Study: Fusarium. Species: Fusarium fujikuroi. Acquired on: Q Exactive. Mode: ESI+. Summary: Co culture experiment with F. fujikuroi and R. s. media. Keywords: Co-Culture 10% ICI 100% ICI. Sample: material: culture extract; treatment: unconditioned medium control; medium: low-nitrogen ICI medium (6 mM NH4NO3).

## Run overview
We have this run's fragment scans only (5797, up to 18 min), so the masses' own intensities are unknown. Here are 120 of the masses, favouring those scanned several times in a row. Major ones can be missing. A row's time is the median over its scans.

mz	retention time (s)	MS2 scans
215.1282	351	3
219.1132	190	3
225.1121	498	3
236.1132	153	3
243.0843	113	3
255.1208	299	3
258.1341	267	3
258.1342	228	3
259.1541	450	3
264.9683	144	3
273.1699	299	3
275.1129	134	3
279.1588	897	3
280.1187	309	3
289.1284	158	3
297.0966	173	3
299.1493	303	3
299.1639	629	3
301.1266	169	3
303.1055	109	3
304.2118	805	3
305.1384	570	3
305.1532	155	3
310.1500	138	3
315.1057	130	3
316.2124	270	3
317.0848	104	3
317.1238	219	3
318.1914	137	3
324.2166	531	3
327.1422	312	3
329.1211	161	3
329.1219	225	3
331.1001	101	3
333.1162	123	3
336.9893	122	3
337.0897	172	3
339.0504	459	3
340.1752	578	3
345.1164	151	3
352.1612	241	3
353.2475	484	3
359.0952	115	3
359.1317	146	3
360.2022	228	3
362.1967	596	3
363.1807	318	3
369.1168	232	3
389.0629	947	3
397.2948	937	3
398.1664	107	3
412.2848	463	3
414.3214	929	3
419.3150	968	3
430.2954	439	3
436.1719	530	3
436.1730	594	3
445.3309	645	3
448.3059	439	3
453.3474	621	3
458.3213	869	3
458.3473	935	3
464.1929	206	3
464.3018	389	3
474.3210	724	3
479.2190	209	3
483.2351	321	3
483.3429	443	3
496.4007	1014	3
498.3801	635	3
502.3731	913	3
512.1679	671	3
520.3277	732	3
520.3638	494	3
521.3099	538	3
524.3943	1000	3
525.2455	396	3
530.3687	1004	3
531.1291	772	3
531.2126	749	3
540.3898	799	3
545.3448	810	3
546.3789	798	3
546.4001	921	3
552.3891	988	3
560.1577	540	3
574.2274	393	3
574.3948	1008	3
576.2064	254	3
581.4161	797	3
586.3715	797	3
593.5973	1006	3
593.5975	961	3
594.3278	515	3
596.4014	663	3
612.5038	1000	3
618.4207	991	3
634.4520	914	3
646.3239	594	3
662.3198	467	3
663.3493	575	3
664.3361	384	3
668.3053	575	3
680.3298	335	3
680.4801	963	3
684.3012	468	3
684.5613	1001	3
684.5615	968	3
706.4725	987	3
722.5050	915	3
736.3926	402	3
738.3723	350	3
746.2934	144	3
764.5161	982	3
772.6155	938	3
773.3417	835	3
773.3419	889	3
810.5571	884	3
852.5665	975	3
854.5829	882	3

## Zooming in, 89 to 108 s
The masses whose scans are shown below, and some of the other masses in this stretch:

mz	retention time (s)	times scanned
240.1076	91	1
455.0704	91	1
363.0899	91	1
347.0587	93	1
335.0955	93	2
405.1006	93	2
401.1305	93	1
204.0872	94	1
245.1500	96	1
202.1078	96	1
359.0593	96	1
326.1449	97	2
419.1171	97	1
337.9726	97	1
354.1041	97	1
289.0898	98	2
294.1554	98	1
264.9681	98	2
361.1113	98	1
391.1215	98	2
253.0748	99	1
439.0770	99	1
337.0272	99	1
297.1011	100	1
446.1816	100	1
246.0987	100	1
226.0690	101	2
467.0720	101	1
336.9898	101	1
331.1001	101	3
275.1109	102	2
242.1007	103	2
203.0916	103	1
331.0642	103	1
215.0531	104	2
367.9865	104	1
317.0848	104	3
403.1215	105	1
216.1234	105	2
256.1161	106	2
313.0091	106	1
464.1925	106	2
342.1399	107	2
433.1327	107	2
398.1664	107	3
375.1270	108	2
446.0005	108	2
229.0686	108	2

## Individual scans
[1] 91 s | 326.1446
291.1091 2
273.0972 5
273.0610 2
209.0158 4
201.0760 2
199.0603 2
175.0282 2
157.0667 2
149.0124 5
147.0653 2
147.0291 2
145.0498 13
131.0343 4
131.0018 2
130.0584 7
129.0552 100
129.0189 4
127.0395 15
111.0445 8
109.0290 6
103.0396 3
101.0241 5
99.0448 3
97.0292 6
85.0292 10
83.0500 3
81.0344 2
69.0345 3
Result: C12H24NO9+; most likely C12H20O9 as [M+NH4]+. No structure assigned.
Annotated peaks: 273.0972 = C12H17O7+ (loss of 2 H2O + NH3); 145.0498 = C6H9O4+; 129.0552 = C6H9O3+; 127.0395 = C6H7O3+; 111.0445 = C6H7O2+; 109.0290 = C6H5O2+; 101.0241 = C4H5O3+; 97.0292 = C5H5O2+; 85.0292 = C4H5O2+

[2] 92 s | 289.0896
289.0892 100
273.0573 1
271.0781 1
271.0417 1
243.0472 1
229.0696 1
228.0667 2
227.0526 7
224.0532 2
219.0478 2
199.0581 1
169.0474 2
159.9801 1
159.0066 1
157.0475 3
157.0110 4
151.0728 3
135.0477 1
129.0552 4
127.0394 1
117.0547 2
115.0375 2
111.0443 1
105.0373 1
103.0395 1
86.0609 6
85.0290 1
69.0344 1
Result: C10H18NaO8+; most likely C10H18O8 as [M+Na]+. No structure assigned. A better scan would help confirm this.
Annotated peaks: 289.0892 = C10H18NaO8+ precursor; 271.0781 = C10H16NaO7+ (loss of H2O); 243.0472 = C8H12NaO7+ (loss of C2H6O); 229.0696 = C8H14NaO6+ (loss of C2H4O2); 227.0526 = C8H12NaO6+ (loss of C2H6O2); 219.0478 = C6H12NaO7+ (loss of C4H6O); 199.0581 = C7H12NaO5+ (loss of C3H6O3); 169.0474 = C6H10NaO4+; 157.0475 = C5H10NaO4+; 157.0110 = C4H6NaO5+; 151.0728 = C7H12NaO2+; 129.0552 = C6H9O3+; 127.0394 = C6H7O3+; 117.0547 = C5H9O3+; 115.0375 = C3H8NaO3+; 111.0443 = C6H7O2+; 103.0395 = C4H7O3+; 85.0290 = C4H5O2+; 69.0344 = C4H5O+

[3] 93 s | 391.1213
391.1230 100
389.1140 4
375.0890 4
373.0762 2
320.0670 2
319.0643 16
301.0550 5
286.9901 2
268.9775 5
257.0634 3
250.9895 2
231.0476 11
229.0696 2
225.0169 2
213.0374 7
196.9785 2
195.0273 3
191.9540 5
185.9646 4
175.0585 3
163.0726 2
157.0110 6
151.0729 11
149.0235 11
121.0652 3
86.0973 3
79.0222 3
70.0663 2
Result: Neutral losses: C6H10O5 to 229.0696. By mass alone: 86.0973 C5H12N+, 70.0663 C4H8N+.

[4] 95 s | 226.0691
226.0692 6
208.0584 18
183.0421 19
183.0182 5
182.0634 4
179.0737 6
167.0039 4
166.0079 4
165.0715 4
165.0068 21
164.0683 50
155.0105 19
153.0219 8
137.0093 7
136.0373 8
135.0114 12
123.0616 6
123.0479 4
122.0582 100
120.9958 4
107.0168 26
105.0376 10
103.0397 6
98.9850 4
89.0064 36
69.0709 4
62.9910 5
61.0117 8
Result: The ion is C8H13NNaO5+. Another ion of the same compound would help confirm this.
Annotated peaks: 226.0692 = C8H13NNaO5+ precursor; 208.0584 = C8H11NNaO4+ (loss of H2O); 164.0683 = C7H11NNaO2+ (loss of CH2O3); 136.0373 = C5H7NNaO2+ (loss of C3H6O3); 122.0582 = C5H9NNaO+; 103.0397 = C4H7O3+; 69.0709 = C5H9+

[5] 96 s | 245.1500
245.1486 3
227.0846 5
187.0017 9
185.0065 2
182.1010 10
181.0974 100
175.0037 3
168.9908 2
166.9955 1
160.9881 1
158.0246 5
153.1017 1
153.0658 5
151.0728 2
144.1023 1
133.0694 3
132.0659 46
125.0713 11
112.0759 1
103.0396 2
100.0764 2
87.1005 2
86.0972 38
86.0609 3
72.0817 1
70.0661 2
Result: C11H21N2O4+; most likely C11H20N2O4 as [M+H]+. No structure assigned. Likely class: Carboxylic acids and derivatives.
Annotated peaks: 245.1486 = C11H21N2O4+ precursor; 181.0974 = C9H13N2O2+; 132.0659 = C5H10NO3+; 125.0713 = C6H9N2O+; 86.0972 = C5H12N+
Chance of each structure for C11H20N2O4 [M+H]+: CC(C)CC(N)C(=O)N1CC(O)CC1C(=O)O (0.10); isoleucyl-hydroxyproline, CCC(C)C(N)C(=O)N1CC(O)CC1C(=O)O (0.07); other (0.83)

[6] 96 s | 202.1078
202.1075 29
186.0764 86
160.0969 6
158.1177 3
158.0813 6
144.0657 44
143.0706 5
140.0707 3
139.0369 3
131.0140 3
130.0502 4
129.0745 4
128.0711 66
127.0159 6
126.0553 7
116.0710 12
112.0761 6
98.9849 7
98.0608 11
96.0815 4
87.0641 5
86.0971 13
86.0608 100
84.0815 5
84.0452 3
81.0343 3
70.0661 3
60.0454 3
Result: The ion is C9H16NO4+.
Annotated peaks: 202.1075 = C9H16NO4+ precursor; 186.0764 = C8H12NO4+ (loss of CH4); 160.0969 = C7H14NO3+ (loss of C2H2O); 158.0813 = C7H12NO3+ (loss of C2H4O); 144.0657 = C6H10NO3+ (loss of C3H6O); 143.0706 = C7H11O3+ (loss of C2H5NO); 128.0711 = C6H10NO2+ (loss of C3H6O2); 126.0553 = C6H8NO2+ (loss of C3H8O2); 116.0710 = C5H10NO2+ (loss of C4H6O2); 112.0761 = C6H10NO+ (loss of C3H6O3); 98.0608 = C5H8NO+; 86.0971 = C5H12N+; 86.0608 = C4H8NO+; 84.0815 = C5H10N+

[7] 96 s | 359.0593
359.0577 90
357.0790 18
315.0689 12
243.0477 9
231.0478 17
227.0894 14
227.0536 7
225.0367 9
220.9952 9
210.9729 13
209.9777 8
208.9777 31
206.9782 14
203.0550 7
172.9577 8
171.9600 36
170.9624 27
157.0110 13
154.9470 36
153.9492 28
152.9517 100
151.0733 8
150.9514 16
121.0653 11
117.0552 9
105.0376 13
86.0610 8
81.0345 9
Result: By mass alone: 117.0552 C5H9O3+, 86.0610 C4H8NO+, 81.0345 C5H5O+.

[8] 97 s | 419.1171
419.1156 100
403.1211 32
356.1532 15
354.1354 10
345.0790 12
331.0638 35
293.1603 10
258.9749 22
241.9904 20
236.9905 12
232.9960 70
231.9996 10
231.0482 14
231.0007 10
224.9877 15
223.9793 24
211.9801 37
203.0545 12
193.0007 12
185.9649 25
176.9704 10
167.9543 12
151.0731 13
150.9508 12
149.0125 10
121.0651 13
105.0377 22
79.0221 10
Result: Reads as metal adduct ion.

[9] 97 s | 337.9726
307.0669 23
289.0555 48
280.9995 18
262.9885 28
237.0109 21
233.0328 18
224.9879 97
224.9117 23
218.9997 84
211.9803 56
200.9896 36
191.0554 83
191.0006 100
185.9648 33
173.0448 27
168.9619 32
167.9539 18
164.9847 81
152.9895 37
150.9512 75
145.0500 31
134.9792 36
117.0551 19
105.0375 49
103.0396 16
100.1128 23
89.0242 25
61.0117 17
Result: By mass alone: 117.0551 C5H9O3+, 103.0396 C4H7O3+, 100.1128 C6H14N+, 89.0242 C3H5O3+.

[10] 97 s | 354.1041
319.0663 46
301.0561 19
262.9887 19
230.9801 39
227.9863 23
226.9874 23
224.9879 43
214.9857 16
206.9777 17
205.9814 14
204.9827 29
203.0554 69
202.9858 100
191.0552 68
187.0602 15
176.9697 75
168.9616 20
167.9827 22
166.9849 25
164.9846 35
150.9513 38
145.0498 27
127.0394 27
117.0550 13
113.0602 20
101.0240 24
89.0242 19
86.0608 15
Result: Ion formula probably C12H20NO11+. A better scan would help confirm this.
Annotated peaks: 319.0663 = C12H15O10+ (loss of H2O + NH3); 301.0561 = C12H13O9+ (loss of 2 H2O + NH3); 206.9777 = C5H3O9+; 203.0554 = C8H11O6+; 191.0552 = C7H11O6+; 187.0602 = C8H11O5+; 145.0498 = C6H9O4+; 127.0394 = C6H7O3+; 117.0550 = C5H9O3+; 113.0602 = C6H9O2+; 101.0240 = C4H5O3+; 89.0242 = C3H5O3+

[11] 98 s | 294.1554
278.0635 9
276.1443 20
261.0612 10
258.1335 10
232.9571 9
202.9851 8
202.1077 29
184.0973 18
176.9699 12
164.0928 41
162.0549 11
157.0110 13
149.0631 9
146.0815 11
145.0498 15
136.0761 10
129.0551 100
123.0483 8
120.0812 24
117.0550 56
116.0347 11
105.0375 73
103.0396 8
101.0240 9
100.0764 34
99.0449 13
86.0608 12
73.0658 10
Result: Ion formula probably C12H24NO7+.
Annotated peaks: 276.1443 = C12H22NO6+ (loss of H2O); 258.1335 = C12H20NO5+ (loss of 2 H2O); 202.1077 = C9H16NO4+ (loss of C3H8O3); 184.0973 = C9H14NO3+; 164.0928 = C6H14NO4+; 162.0549 = C9H8NO2+; 146.0815 = C6H12NO3+; 145.0498 = C6H9O4+; 136.0761 = C8H10NO+; 129.0551 = C6H9O3+; 120.0812 = C8H10N+; 117.0550 = C5H9O3+; 116.0347 = C4H6NO3+; 103.0396 = C4H7O3+; 101.0240 = C4H5O3+; 100.0764 = C5H10NO+; 99.0449 = C5H7O2+; 86.0608 = C4H8NO+; 73.0658 = C4H9O+

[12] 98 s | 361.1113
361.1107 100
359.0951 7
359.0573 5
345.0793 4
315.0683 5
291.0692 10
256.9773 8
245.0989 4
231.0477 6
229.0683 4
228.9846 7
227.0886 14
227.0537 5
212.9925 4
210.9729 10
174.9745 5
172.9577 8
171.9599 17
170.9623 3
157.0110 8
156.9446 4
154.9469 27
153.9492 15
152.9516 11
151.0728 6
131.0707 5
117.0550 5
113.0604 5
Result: By mass alone: 117.0550 C5H9O3+, 113.0604 C6H9O2+.

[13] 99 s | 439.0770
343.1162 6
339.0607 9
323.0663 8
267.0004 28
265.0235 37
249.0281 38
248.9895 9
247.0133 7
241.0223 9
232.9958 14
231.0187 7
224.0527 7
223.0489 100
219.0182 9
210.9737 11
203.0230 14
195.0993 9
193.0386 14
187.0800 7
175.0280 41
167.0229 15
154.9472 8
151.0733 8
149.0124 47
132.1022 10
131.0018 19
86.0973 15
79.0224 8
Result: By mass alone: 86.0973 C5H12N+.

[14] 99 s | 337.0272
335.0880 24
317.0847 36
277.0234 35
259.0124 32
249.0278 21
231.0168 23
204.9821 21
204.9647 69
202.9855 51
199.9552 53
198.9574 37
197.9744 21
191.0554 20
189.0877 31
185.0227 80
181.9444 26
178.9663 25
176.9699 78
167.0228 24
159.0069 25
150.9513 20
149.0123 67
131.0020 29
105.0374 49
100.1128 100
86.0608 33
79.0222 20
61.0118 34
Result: By mass alone: 100.1128 C6H14N+, 86.0608 C4H8NO+.

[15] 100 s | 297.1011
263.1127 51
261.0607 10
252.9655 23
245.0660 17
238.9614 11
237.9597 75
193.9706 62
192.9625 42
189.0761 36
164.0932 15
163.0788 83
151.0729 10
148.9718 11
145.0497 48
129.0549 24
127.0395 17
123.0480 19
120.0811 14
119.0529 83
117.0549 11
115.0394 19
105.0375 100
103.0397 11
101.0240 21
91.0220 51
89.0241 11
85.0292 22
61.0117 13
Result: By mass alone: 120.0811 C8H10N+, 117.0549 C5H9O3+, 115.0394 C5H7O3+, 103.0397 C4H7O3+, 101.0240 C4H5O3+, 89.0241 C3H5O3+, 85.0292 C4H5O2+. Formula candidates: C11H21O7S+ 0.13.

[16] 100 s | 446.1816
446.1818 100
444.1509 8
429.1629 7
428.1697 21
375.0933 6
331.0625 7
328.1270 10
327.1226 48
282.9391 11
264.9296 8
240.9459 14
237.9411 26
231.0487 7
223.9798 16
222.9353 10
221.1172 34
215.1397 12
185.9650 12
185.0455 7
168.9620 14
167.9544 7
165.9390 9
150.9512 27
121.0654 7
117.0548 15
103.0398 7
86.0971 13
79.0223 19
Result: By mass alone: 121.0654 C8H9O+, 117.0548 C5H9O3+, 103.0398 C4H7O3+, 86.0971 C5H12N+.

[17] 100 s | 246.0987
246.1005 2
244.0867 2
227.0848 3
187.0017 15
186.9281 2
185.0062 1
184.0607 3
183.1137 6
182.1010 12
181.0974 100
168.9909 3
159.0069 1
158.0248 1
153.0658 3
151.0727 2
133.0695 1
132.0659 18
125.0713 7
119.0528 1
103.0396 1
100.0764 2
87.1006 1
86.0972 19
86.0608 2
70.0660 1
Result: By mass alone: 132.0659 C5H10NO3+, 86.0972 C5H12N+.

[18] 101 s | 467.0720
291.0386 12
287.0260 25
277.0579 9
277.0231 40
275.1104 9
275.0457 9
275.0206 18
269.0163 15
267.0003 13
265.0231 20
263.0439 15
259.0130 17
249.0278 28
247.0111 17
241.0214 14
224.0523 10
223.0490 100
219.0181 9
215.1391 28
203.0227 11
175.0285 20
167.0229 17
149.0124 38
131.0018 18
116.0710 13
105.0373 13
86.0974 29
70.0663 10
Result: By mass alone: 116.0710 C5H10NO2+, 86.0974 C5H12N+, 70.0663 C4H8N+.

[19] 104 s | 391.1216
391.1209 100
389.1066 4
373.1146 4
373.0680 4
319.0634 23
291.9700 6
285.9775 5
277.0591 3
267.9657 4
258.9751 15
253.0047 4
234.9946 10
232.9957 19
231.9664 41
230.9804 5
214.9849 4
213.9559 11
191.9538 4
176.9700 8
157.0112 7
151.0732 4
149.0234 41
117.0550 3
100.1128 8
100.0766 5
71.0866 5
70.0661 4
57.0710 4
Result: Reads as metal adduct ion.

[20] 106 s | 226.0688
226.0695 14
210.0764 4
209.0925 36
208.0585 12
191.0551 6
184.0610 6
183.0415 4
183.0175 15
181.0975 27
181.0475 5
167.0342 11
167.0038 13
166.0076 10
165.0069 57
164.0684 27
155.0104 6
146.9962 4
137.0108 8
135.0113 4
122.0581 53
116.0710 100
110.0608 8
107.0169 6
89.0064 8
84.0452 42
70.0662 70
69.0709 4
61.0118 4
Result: The ion is C8H13NNaO5+. Another ion of the same compound would help confirm this.
Annotated peaks: 226.0695 = C8H13NNaO5+ precursor; 208.0585 = C8H11NNaO4+ (loss of H2O); 184.0610 = C8H10NO4+; 181.0475 = C7H10NaO4+ (loss of CH3NO); 167.0342 = C8H7O4+; 164.0684 = C7H11NNaO2+ (loss of CH2O3); 122.0581 = C5H9NNaO+; 116.0710 = C5H10NO2+; 110.0608 = C6H8NO+; 84.0452 = C4H6NO+; 70.0662 = C4H8N+

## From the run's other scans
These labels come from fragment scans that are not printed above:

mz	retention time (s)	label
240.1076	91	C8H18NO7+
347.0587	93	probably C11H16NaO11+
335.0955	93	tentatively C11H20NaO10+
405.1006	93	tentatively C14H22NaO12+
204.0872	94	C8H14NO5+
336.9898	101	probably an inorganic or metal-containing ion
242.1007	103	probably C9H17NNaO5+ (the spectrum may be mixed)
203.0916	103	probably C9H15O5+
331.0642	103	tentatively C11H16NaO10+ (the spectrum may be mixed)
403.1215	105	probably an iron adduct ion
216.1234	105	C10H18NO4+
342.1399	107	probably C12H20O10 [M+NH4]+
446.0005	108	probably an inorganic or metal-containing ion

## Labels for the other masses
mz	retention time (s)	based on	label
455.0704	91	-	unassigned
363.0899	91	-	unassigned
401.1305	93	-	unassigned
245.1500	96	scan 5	probably C11H20N2O4 [M+H]+
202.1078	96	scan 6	C9H16NO4+
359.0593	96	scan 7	unassigned
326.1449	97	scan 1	probably C12H20O9 [M+NH4]+
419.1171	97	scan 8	probably a metal adduct ion
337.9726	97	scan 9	unassigned
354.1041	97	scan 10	tentatively C12H20NO11+
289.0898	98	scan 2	probably C10H18O8 [M+Na]+
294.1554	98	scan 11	tentatively C12H24NO7+
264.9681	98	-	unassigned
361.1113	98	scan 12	unassigned
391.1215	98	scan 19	probably a metal adduct ion
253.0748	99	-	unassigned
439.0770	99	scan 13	unassigned
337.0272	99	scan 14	unassigned
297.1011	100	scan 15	unassigned
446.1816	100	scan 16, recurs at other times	unassigned (perhaps background, or a peak's tail)
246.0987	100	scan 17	unassigned
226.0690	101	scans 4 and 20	probably C8H13NNaO5+
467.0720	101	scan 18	unassigned
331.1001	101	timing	probably [M+Na]+ of the molecule that gives 326.1449 (C12H20O9)
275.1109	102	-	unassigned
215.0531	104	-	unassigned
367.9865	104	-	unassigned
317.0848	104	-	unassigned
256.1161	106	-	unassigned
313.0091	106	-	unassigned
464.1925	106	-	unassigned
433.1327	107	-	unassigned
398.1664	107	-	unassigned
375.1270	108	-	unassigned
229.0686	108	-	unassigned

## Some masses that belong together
- At 97 s, 2 masses probably come from one molecule, C12H20O9: 326.1449 [M+NH4]+ and 331.1001 [M+Na]+.